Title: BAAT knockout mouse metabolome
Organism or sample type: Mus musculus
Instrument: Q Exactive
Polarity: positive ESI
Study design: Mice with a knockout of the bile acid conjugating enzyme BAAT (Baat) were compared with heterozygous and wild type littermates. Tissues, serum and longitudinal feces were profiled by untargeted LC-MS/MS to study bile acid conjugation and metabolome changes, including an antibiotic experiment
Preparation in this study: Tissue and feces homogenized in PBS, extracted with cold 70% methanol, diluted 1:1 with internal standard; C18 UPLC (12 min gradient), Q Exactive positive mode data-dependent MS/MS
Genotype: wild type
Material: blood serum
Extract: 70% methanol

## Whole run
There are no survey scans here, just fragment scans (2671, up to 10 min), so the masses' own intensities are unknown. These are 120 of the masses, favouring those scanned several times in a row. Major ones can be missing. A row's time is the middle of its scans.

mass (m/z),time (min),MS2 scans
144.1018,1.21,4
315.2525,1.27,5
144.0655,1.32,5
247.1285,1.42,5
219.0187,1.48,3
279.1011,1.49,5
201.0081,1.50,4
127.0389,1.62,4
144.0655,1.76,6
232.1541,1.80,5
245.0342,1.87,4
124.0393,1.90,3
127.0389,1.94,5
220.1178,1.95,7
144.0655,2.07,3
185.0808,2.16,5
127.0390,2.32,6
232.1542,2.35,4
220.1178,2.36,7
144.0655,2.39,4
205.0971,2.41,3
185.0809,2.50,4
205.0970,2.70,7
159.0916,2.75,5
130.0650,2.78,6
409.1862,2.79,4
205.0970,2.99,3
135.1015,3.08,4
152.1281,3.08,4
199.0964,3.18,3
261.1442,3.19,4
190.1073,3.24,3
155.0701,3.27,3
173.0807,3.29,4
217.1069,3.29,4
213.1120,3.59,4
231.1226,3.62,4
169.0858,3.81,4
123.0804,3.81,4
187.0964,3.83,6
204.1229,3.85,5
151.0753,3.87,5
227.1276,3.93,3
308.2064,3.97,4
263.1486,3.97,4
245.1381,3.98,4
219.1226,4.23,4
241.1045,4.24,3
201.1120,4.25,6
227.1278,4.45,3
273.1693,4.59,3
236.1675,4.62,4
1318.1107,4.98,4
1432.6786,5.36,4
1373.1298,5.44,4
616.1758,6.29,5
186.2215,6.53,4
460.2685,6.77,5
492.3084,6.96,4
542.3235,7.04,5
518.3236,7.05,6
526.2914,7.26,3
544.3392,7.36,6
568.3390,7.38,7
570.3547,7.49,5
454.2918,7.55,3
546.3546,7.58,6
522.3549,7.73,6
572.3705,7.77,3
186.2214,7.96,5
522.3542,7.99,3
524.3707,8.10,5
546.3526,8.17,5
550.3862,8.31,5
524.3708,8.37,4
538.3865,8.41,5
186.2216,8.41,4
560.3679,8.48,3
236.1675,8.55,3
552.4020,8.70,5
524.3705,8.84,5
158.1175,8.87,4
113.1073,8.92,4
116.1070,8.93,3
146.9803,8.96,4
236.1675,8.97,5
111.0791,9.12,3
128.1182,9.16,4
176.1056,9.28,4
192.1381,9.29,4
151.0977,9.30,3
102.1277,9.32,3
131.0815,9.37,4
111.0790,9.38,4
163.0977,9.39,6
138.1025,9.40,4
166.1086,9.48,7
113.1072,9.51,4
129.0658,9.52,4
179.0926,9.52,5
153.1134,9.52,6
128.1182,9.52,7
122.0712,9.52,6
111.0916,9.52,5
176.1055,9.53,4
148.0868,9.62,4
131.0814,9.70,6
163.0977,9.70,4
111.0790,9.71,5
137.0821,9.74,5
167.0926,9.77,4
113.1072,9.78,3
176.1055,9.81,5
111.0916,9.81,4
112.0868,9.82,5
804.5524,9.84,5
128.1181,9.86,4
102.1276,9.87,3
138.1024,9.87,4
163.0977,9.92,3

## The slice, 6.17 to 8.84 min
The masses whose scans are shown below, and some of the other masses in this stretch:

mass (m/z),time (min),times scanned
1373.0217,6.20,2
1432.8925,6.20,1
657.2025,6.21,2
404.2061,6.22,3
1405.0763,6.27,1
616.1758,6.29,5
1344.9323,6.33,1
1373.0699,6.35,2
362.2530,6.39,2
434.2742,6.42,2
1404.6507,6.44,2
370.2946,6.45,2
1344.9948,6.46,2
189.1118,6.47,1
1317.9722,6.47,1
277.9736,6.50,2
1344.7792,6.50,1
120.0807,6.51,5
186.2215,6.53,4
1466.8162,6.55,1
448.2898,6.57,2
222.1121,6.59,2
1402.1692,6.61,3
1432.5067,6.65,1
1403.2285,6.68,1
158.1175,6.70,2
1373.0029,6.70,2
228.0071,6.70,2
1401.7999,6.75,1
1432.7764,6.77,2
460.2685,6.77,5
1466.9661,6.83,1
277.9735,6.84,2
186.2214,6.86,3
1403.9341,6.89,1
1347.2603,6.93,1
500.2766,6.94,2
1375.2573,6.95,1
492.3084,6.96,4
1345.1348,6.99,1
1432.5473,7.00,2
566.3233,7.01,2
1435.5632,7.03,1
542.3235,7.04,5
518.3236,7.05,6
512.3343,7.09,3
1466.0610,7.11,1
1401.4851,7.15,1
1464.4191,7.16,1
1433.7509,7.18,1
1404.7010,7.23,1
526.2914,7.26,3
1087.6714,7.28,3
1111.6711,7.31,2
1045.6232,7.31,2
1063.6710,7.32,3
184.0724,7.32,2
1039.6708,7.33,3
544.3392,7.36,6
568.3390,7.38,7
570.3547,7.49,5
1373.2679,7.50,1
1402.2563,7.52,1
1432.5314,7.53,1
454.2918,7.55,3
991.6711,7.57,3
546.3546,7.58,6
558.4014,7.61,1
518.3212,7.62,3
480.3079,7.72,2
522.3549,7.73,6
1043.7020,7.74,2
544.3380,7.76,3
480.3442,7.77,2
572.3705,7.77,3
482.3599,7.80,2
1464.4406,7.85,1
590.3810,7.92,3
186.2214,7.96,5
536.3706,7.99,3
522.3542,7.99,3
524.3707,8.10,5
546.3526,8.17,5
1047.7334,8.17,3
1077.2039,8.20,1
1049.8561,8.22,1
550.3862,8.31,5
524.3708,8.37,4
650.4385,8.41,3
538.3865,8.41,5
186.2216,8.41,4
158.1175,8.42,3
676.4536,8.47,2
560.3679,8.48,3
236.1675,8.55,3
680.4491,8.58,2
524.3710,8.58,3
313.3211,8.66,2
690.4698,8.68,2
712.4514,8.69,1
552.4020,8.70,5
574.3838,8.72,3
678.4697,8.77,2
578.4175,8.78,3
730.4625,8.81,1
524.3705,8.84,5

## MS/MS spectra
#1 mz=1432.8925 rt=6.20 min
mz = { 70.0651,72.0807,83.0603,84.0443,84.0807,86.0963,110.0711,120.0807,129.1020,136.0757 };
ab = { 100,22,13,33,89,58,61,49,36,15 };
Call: Low-mass fragments fit 136.0757 C8H10NO+, 129.1020 C6H13N2O+, 120.0807 C8H10N+, 110.0711 C5H8N3+, 86.0963 C5H12N+, 84.0807 C5H10N+, 84.0443 C4H6NO+, 83.0603 C4H7N2+, 72.0807 C4H10N+, 70.0651 C4H8N+. No formula scored well. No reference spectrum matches.

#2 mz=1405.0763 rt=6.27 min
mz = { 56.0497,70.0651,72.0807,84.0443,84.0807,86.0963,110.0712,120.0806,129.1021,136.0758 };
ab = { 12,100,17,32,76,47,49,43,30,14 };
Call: Low-mass fragments fit 136.0758 C8H10NO+, 129.1021 C6H13N2O+, 120.0806 C8H10N+, 110.0712 C5H8N3+, 86.0963 C5H12N+, 84.0807 C5H10N+, 84.0443 C4H6NO+, 72.0807 C4H10N+, 70.0651 C4H8N+, 56.0497 C3H6N+. No formula scored well. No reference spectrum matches.

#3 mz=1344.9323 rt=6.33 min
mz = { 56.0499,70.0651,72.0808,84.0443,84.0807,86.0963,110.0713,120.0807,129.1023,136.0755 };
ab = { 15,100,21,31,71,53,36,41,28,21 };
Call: Low-mass fragments fit 136.0755 C8H10NO+, 129.1023 C6H13N2O+, 120.0807 C8H10N+, 110.0713 C5H8N3+, 86.0963 C5H12N+, 84.0807 C5H10N+, 84.0443 C4H6NO+, 72.0808 C4H10N+, 70.0651 C4H8N+, 56.0499 C3H6N+. No formula scored well. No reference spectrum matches.

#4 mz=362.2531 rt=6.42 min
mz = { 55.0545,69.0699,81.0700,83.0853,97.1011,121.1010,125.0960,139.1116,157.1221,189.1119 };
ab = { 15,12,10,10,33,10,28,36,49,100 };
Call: Ion C18H36NO6+, likely [M+NH4]+ of C18H32O6; structure open. Confidence 1.00. Class: Fatty Acyls.
Chance of each structure for C18H32O6 [M+NH4]+: O=C(O)CCCCCCCCOC(=O)CCCCCCCC(=O)O (in silico), p=10% | something else, p=90%
Peak assignments: 189.1119 C9H17O4+ loss of C9H19NO2 | 157.1221 C9H17O2+ | 139.1116 C9H15O+ | 125.0960 C8H13O+ | 121.1010 C9H13+ | 97.1011 C7H13+ | 83.0853 C6H11+ | 81.0700 C6H9+ | 69.0699 C5H9+ | 55.0545 C4H7+

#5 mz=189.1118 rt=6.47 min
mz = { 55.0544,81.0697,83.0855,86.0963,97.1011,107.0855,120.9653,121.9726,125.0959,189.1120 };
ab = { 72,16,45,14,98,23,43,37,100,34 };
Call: Losses from the precursor: CH2O2 + H2O to 125.0959. Low-mass fragments fit 125.0959 C8H13O+, 97.1011 C7H13+, 86.0963 C5H12N+, 83.0855 C6H11+, 81.0697 C6H9+, 55.0544 C4H7+. No formula scored well. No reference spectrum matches.

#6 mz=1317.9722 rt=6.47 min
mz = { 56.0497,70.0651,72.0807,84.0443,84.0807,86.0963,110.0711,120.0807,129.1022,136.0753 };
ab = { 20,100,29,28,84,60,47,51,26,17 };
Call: Low-mass fragments fit 136.0753 C8H10NO+, 129.1022 C6H13N2O+, 120.0807 C8H10N+, 110.0711 C5H8N3+, 86.0963 C5H12N+, 84.0807 C5H10N+, 84.0443 C4H6NO+, 72.0807 C4H10N+, 70.0651 C4H8N+, 56.0497 C3H6N+. No formula scored well. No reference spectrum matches.

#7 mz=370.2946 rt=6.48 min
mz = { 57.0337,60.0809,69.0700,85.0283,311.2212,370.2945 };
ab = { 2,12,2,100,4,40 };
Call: Fragments are those of a acylcarnitine. Mass fits CAR 14:1, C21H39NO4, as [M+H]+. The chain is known only by its carbons and double bonds.
Peak assignments: 370.2945 precursor | 311.2212 C18H31O4+ loss of C3H9N | 85.0283 C4H5O2+ | 60.0809 C3H10N+

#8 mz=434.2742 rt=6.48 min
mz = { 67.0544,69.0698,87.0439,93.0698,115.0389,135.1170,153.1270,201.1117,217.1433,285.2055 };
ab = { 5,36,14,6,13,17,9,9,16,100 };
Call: Ion C21H40NO8+, likely [M+NH4]+ of C21H36O8; structure open. Confidence 0.88.
Chance of each structure for C21H36O8 [M+NH4]+: CC(C)(COC(=O)CCCCCCCCCC(=O)O)COC(=O)CCCC(=O)O (in silico), p=11% | something else, p=89%
Peak assignments: 285.2055 C16H29O4+ loss of C5H11NO4 | 217.1433 C11H21O4+ | 201.1117 C10H17O4+ | 153.1270 C10H17O+ | 135.1170 C10H15+ | 115.0389 C5H7O3+ | 93.0698 C7H9+ | 87.0439 C4H7O2+ | 69.0698 C5H9+ | 67.0544 C5H7+

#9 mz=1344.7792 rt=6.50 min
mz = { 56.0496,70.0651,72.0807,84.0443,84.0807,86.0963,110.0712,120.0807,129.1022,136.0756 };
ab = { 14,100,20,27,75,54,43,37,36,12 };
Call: Low-mass fragments fit 136.0756 C8H10NO+, 129.1022 C6H13N2O+, 120.0807 C8H10N+, 110.0712 C5H8N3+, 86.0963 C5H12N+, 84.0807 C5H10N+, 84.0443 C4H6NO+, 72.0807 C4H10N+, 70.0651 C4H8N+, 56.0496 C3H6N+. No formula scored well. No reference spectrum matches.

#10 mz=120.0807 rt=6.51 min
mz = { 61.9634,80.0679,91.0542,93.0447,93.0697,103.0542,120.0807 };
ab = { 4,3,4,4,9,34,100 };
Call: The ion is C8H10N+. Possibly formed in the source. Confidence 1.00.
Peak assignments: 120.0807 precursor | 103.0542 C8H7+ loss of NH3 | 93.0697 C7H9+ loss of HCN | 91.0542 C7H7+ loss of CH3N

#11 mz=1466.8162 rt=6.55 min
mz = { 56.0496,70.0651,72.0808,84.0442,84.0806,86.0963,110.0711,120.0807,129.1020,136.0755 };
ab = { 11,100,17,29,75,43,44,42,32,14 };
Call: Low-mass fragments fit 136.0755 C8H10NO+, 129.1020 C6H13N2O+, 120.0807 C8H10N+, 110.0711 C5H8N3+, 86.0963 C5H12N+, 84.0806 C5H10N+, 84.0442 C4H6NO+, 72.0808 C4H10N+, 70.0651 C4H8N+, 56.0496 C3H6N+. No formula scored well. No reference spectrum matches.

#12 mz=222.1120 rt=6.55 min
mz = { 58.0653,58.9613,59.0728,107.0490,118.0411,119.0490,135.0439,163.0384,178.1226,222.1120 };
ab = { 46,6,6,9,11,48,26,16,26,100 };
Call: The ion is C12H16NO3+. Confidence 1.00.
Peak assignments: 222.1120 precursor | 178.1226 C11H16NO+ loss of CO2 | 163.0384 C9H7O3+ loss of C3H9N | 135.0439 C8H7O2+ loss of C4H9NO | 119.0490 C8H7O+ loss of C4H9NO2 | 118.0411 C8H6O+• | 107.0490 C7H7O+ loss of C5H9NO2 | 58.0653 C3H8N+ loss of C9H8O3

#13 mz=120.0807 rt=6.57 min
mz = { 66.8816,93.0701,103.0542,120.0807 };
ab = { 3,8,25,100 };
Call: The ion is C8H10N+. Confidence 0.99.
Peak assignments: 120.0807 precursor | 103.0542 C8H7+ loss of NH3 | 93.0701 C7H9+ loss of HCN

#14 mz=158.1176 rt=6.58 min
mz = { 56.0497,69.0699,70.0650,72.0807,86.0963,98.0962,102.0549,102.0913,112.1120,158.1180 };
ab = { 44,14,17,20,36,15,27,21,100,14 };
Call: Ion C8H16NO2+, likely [M+H]+ of C8H15NO2; structure open. Confidence 0.89.
Peak assignments: 158.1180 precursor | 112.1120 C7H14N+ loss of CH2O2 | 102.0913 C5H12NO+ loss of C3H4O | 102.0549 C4H8NO2+ loss of C4H8 | 98.0962 C6H12N+ loss of C2H4O2 | 86.0963 C5H12N+ loss of C3H4O2 | 72.0807 C4H10N+ loss of C4H6O2 | 70.0650 C4H8N+ loss of C4H8O2 | 69.0699 C5H9+ loss of C3H7NO2 | 56.0497 C3H6N+ loss of C5H10O2

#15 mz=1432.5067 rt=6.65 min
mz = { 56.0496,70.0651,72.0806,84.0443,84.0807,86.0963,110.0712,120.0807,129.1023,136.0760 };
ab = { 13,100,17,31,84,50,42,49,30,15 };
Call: Low-mass fragments fit 136.0760 C8H10NO+, 129.1023 C6H13N2O+, 120.0807 C8H10N+, 110.0712 C5H8N3+, 86.0963 C5H12N+, 84.0807 C5H10N+, 84.0443 C4H6NO+, 72.0806 C4H10N+, 70.0651 C4H8N+, 56.0496 C3H6N+. No formula scored well. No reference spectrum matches.

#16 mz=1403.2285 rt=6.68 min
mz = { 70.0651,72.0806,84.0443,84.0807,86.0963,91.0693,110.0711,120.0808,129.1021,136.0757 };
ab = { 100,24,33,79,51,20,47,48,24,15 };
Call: Low-mass fragments fit 136.0757 C8H10NO+, 129.1021 C6H13N2O+, 120.0808 C8H10N+, 110.0711 C5H8N3+, 86.0963 C5H12N+, 84.0807 C5H10N+, 84.0443 C4H6NO+, 72.0806 C4H10N+, 70.0651 C4H8N+. No formula scored well. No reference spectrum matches.

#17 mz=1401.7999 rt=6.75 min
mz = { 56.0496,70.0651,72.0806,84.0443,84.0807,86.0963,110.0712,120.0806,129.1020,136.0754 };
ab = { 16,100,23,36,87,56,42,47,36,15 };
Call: Low-mass fragments fit 136.0754 C8H10NO+, 129.1020 C6H13N2O+, 120.0806 C8H10N+, 110.0712 C5H8N3+, 86.0963 C5H12N+, 84.0807 C5H10N+, 84.0443 C4H6NO+, 72.0806 C4H10N+, 70.0651 C4H8N+, 56.0496 C3H6N+. No formula scored well. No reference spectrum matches.

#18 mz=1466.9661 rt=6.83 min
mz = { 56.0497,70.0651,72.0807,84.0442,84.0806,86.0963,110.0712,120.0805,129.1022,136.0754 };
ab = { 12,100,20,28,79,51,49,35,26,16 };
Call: Low-mass fragments fit 136.0754 C8H10NO+, 129.1022 C6H13N2O+, 120.0805 C8H10N+, 110.0712 C5H8N3+, 86.0963 C5H12N+, 84.0806 C5H10N+, 84.0442 C4H6NO+, 72.0807 C4H10N+, 70.0651 C4H8N+, 56.0497 C3H6N+. No formula scored well. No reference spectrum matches.

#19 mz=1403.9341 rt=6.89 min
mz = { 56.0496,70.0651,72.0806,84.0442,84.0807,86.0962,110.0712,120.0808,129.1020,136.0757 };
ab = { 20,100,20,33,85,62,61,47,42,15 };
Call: Low-mass fragments fit 136.0757 C8H10NO+, 129.1020 C6H13N2O+, 120.0808 C8H10N+, 110.0712 C5H8N3+, 86.0962 C5H12N+, 84.0807 C5H10N+, 84.0442 C4H6NO+, 72.0806 C4H10N+, 70.0651 C4H8N+, 56.0496 C3H6N+. No formula scored well. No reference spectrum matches.

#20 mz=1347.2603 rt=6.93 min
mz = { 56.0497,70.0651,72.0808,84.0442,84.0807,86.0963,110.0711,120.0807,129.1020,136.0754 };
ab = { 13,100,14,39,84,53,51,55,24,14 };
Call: Low-mass fragments fit 136.0754 C8H10NO+, 129.1020 C6H13N2O+, 120.0807 C8H10N+, 110.0711 C5H8N3+, 86.0963 C5H12N+, 84.0807 C5H10N+, 84.0442 C4H6NO+, 72.0808 C4H10N+, 70.0651 C4H8N+, 56.0497 C3H6N+. No formula scored well. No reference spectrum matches.

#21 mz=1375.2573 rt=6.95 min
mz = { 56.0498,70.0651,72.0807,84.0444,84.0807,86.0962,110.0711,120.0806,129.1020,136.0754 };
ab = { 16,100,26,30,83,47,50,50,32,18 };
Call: Low-mass fragments fit 136.0754 C8H10NO+, 129.1020 C6H13N2O+, 120.0806 C8H10N+, 110.0711 C5H8N3+, 86.0962 C5H12N+, 84.0807 C5H10N+, 84.0444 C4H6NO+, 72.0807 C4H10N+, 70.0651 C4H8N+, 56.0498 C3H6N+. No formula scored well. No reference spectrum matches.

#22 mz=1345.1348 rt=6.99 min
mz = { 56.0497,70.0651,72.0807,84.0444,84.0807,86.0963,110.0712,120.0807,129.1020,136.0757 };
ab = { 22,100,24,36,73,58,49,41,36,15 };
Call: Low-mass fragments fit 136.0757 C8H10NO+, 129.1020 C6H13N2O+, 120.0807 C8H10N+, 110.0712 C5H8N3+, 86.0963 C5H12N+, 84.0807 C5H10N+, 84.0444 C4H6NO+, 72.0807 C4H10N+, 70.0651 C4H8N+, 56.0497 C3H6N+. No formula scored well. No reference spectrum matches.

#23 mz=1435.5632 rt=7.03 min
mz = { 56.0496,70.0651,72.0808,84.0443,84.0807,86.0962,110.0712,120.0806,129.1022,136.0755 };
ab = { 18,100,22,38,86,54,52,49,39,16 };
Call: Low-mass fragments fit 136.0755 C8H10NO+, 129.1022 C6H13N2O+, 120.0806 C8H10N+, 110.0712 C5H8N3+, 86.0962 C5H12N+, 84.0807 C5H10N+, 84.0443 C4H6NO+, 72.0808 C4H10N+, 70.0651 C4H8N+, 56.0496 C3H6N+. No formula scored well. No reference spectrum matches.

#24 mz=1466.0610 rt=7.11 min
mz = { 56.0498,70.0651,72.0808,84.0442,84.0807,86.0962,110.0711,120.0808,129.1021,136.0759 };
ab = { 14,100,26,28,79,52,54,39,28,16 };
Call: Low-mass fragments fit 136.0759 C8H10NO+, 129.1021 C6H13N2O+, 120.0808 C8H10N+, 110.0711 C5H8N3+, 86.0962 C5H12N+, 84.0807 C5H10N+, 84.0442 C4H6NO+, 72.0808 C4H10N+, 70.0651 C4H8N+, 56.0498 C3H6N+. No formula scored well. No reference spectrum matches.

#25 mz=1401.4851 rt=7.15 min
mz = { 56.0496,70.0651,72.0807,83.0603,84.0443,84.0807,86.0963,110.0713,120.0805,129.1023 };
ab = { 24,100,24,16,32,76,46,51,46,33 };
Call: Low-mass fragments fit 129.1023 C6H13N2O+, 120.0805 C8H10N+, 110.0713 C5H8N3+, 86.0963 C5H12N+, 84.0807 C5H10N+, 84.0443 C4H6NO+, 83.0603 C4H7N2+, 72.0807 C4H10N+, 70.0651 C4H8N+, 56.0496 C3H6N+. No formula scored well. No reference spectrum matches.

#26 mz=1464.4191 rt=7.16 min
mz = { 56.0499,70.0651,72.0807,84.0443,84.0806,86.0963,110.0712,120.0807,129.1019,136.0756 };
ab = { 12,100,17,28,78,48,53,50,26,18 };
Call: Low-mass fragments fit 136.0756 C8H10NO+, 129.1019 C6H13N2O+, 120.0807 C8H10N+, 110.0712 C5H8N3+, 86.0963 C5H12N+, 84.0806 C5H10N+, 84.0443 C4H6NO+, 72.0807 C4H10N+, 70.0651 C4H8N+, 56.0499 C3H6N+. No formula scored well. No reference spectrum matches.

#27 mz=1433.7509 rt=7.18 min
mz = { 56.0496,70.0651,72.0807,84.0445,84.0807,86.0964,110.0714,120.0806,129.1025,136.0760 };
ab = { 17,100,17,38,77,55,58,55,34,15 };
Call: Low-mass fragments fit 136.0760 C8H10NO+, 129.1025 C6H13N2O+, 120.0806 C8H10N+, 110.0714 C5H8N3+, 86.0964 C5H12N+, 84.0807 C5H10N+, 84.0445 C4H6NO+, 72.0807 C4H10N+, 70.0651 C4H8N+, 56.0496 C3H6N+. No formula scored well. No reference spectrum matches.

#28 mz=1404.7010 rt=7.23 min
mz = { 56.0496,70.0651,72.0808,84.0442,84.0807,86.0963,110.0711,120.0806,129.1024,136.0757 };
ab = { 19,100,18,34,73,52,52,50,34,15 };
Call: Low-mass fragments fit 136.0757 C8H10NO+, 129.1024 C6H13N2O+, 120.0806 C8H10N+, 110.0711 C5H8N3+, 86.0963 C5H12N+, 84.0807 C5H10N+, 84.0442 C4H6NO+, 72.0808 C4H10N+, 70.0651 C4H8N+, 56.0496 C3H6N+. No formula scored well. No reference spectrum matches.

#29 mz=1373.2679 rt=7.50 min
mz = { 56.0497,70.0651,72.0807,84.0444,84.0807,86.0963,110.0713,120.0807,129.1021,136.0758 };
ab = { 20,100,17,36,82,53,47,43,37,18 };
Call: Low-mass fragments fit 136.0758 C8H10NO+, 129.1021 C6H13N2O+, 120.0807 C8H10N+, 110.0713 C5H8N3+, 86.0963 C5H12N+, 84.0807 C5H10N+, 84.0444 C4H6NO+, 72.0807 C4H10N+, 70.0651 C4H8N+, 56.0497 C3H6N+. No formula scored well. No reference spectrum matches.

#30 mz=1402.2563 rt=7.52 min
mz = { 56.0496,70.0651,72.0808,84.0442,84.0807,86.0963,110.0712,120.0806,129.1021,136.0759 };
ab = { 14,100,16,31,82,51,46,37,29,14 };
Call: Low-mass fragments fit 136.0759 C8H10NO+, 129.1021 C6H13N2O+, 120.0806 C8H10N+, 110.0712 C5H8N3+, 86.0963 C5H12N+, 84.0807 C5H10N+, 84.0442 C4H6NO+, 72.0808 C4H10N+, 70.0651 C4H8N+, 56.0496 C3H6N+. No formula scored well. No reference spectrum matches.

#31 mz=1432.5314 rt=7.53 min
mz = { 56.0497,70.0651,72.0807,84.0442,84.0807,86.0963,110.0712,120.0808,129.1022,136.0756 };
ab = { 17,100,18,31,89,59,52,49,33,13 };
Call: Low-mass fragments fit 136.0756 C8H10NO+, 129.1022 C6H13N2O+, 120.0808 C8H10N+, 110.0712 C5H8N3+, 86.0963 C5H12N+, 84.0807 C5H10N+, 84.0442 C4H6NO+, 72.0807 C4H10N+, 70.0651 C4H8N+, 56.0497 C3H6N+. No formula scored well. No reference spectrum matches.

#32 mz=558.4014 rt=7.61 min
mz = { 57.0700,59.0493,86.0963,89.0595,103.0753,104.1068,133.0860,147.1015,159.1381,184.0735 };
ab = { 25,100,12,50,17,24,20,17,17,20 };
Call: Low-mass fragments fit 159.1381 C9H19O2+, 147.1015 C7H15O3+, 133.0860 C6H13O3+, 104.1068 C5H14NO+, 103.0753 C5H11O2+, 89.0595 C4H9O2+, 86.0963 C5H12N+, 59.0493 C3H7O+, 57.0700 C4H9+. Ranked ion formulas (unconfirmed): C30H56NO8+ 0.13. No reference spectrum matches.

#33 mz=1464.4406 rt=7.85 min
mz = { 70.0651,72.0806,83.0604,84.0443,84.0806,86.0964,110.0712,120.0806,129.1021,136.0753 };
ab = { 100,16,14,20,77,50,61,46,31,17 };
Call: Low-mass fragments fit 136.0753 C8H10NO+, 129.1021 C6H13N2O+, 120.0806 C8H10N+, 110.0712 C5H8N3+, 86.0964 C5H12N+, 84.0806 C5H10N+, 84.0443 C4H6NO+, 83.0604 C4H7N2+, 72.0806 C4H10N+, 70.0651 C4H8N+. No formula scored well. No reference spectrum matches.

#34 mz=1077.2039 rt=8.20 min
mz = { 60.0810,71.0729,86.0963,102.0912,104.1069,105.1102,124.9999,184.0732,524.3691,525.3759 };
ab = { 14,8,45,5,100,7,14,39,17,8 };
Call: Low-mass fragments fit 104.1069 C5H14NO+, 86.0963 C5H12N+, 60.0810 C3H10N+. No formula scored well. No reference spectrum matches.

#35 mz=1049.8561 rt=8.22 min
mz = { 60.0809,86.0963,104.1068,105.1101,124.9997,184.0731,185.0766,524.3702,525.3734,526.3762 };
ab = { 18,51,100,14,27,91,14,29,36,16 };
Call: Low-mass fragments fit 104.1068 C5H14NO+, 86.0963 C5H12N+, 60.0809 C3H10N+. No formula scored well. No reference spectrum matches.

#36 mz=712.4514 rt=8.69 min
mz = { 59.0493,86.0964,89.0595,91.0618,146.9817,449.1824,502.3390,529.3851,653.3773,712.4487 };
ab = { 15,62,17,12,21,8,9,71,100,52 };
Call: A weak lead: PC 28:2;O, C36H68NO9P, [M+Na]+. Confidence 0.51.
Peak assignments: 712.4487 precursor | 653.3773 C33H59NaO9P+ loss of C3H9N | 146.9817 C2H5NaO4P+ | 86.0964 C5H12N+ | 59.0493 C3H7O+

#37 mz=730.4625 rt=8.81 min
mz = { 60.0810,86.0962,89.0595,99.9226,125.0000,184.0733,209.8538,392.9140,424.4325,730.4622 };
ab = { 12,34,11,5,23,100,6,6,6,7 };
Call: Ion formula probably C36H70NNaO10P+. Confidence 0.66.
Peak assignments: 730.4622 precursor | 86.0962 C5H12N+ | 60.0810 C3H10N+

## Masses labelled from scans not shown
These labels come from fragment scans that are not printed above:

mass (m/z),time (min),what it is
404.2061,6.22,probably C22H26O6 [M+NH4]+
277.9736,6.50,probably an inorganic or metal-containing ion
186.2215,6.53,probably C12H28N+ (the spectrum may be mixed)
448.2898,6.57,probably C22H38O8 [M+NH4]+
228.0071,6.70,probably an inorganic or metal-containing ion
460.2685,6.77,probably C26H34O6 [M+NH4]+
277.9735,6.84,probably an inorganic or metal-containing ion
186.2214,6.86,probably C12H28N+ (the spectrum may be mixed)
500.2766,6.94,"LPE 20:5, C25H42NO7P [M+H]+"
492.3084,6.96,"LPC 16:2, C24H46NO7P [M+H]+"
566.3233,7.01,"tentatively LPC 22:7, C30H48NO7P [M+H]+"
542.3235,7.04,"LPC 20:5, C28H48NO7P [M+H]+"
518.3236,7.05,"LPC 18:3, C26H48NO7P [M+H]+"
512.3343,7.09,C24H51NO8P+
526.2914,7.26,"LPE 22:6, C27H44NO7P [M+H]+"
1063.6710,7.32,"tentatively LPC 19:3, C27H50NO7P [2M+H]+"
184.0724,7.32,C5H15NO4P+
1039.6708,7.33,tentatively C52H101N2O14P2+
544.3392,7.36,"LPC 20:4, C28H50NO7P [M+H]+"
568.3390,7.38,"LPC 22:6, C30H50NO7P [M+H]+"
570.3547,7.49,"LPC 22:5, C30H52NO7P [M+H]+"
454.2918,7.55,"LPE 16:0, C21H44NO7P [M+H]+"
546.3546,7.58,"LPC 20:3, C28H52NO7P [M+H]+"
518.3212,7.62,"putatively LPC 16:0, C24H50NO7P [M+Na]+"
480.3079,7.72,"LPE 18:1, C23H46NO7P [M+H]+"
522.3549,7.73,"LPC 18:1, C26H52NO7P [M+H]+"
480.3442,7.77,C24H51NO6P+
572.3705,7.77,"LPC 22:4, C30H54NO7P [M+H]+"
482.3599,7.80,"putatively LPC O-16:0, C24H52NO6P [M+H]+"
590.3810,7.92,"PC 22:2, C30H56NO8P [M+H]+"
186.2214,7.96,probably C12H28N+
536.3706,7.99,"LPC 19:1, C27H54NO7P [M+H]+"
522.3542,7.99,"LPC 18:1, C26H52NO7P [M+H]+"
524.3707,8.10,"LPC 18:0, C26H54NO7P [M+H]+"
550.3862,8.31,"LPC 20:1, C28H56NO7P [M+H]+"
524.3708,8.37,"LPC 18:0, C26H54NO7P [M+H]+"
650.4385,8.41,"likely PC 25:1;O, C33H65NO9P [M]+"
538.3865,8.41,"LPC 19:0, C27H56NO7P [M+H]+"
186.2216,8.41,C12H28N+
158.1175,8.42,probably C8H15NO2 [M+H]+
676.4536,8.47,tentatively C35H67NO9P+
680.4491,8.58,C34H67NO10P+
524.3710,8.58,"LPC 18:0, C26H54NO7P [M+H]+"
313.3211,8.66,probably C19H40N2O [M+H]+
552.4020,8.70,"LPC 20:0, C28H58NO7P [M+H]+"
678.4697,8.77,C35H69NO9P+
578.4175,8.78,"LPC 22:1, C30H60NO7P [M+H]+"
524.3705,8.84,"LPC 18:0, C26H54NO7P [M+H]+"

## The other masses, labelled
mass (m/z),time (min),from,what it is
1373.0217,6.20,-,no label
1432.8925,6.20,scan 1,no label
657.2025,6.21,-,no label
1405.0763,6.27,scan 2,no label
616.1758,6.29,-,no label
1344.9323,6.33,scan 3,no label
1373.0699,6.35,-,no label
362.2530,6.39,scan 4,probably C18H32O6 [M+NH4]+
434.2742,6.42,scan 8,probably C21H36O8 [M+NH4]+
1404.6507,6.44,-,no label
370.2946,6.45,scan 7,"CAR 14:1, C21H39NO4 [M+H]+"
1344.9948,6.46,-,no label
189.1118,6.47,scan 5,no label
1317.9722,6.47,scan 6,no label
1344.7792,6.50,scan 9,no label
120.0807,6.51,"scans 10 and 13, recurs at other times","C8H10N+ (perhaps background, or a peak's tail)"
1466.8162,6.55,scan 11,no label
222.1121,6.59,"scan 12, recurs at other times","C12H16NO3+ (perhaps background, or a peak's tail)"
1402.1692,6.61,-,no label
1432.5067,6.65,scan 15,no label
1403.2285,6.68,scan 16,no label
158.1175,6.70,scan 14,probably C8H15NO2 [M+H]+
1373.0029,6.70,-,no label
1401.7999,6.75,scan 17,no label
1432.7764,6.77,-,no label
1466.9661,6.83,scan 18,no label
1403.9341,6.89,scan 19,no label
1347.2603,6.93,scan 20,no label
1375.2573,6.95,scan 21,no label
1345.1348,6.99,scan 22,no label
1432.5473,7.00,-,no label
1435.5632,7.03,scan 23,no label
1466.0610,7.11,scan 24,no label
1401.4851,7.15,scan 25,no label
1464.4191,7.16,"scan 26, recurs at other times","no label (perhaps background, or a peak's tail)"
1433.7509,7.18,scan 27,no label
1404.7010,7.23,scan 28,no label
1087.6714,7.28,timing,probably [2M+H]+ of the molecule that gives 544.3392 (LPC 20:4)
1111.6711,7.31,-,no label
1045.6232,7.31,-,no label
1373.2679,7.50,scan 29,no label
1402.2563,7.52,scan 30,no label
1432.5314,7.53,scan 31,no label
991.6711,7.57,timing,probably [2M+H]+ of the molecule that gives 518.3212 (putatively LPC 16:0)
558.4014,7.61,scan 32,no label
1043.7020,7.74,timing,probably [2M+H]+ of the molecule that gives 522.3549 (LPC 18:1)
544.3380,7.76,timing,probably [M+Na]+ of the molecule that gives 522.3549 (LPC 18:1)
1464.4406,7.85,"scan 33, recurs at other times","no label (perhaps background, or a peak's tail)"
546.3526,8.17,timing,probably [M+Na]+ of the molecule that gives 524.3707 (LPC 18:0)
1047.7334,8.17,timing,probably [2M+H]+ of the molecule that gives 524.3707 (LPC 18:0)
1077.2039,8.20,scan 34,no label
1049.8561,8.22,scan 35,no label
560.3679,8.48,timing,probably [M+Na]+ of the molecule that gives 538.3865 (LPC 19:0)
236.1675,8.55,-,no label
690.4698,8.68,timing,probably [M+H]+ of the molecule that gives 712.4514 (tentatively PC 28:2;O)
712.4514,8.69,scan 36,"tentatively PC 28:2;O, C36H68NO9P [M+Na]+"
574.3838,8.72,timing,probably [M+Na]+ of the molecule that gives 552.4020 (LPC 20:0)
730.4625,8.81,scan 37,tentatively C36H70NNaO10P+

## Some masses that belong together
- At 7.36 min, 2 masses probably come from one molecule, LPC 20:4 (C28H50NO7P): 544.3392 [M+H]+ and 1087.6714 [2M+H]+.
- At 7.62 min, 2 masses probably come from one molecule, putatively LPC 16:0 (C24H50NO7P): 518.3212 [M+Na]+ and 991.6711 [2M+H]+.
- At 7.73 min, 3 masses probably come from one molecule, LPC 18:1 (C26H52NO7P): 522.3549 [M+H]+, 544.3380 [M+Na]+ and 1043.7020 [2M+H]+.
- At 8.10 min, 3 masses probably come from one molecule, LPC 18:0 (C26H54NO7P): 524.3707 [M+H]+, 546.3526 [M+Na]+ and 1047.7334 [2M+H]+.
- At 8.41 min, 2 masses probably come from one molecule, LPC 19:0 (C27H56NO7P): 538.3865 [M+H]+ and 560.3679 [M+Na]+.
- At 8.69 min, 2 masses probably come from one molecule, tentatively PC 28:2;O (C36H68NO9P): 712.4514 [M+Na]+ and 690.4698 [M+H]+.
- At 8.70 min, 2 masses probably come from one molecule, LPC 20:0 (C28H58NO7P): 552.4020 [M+H]+ and 574.3838 [M+Na]+.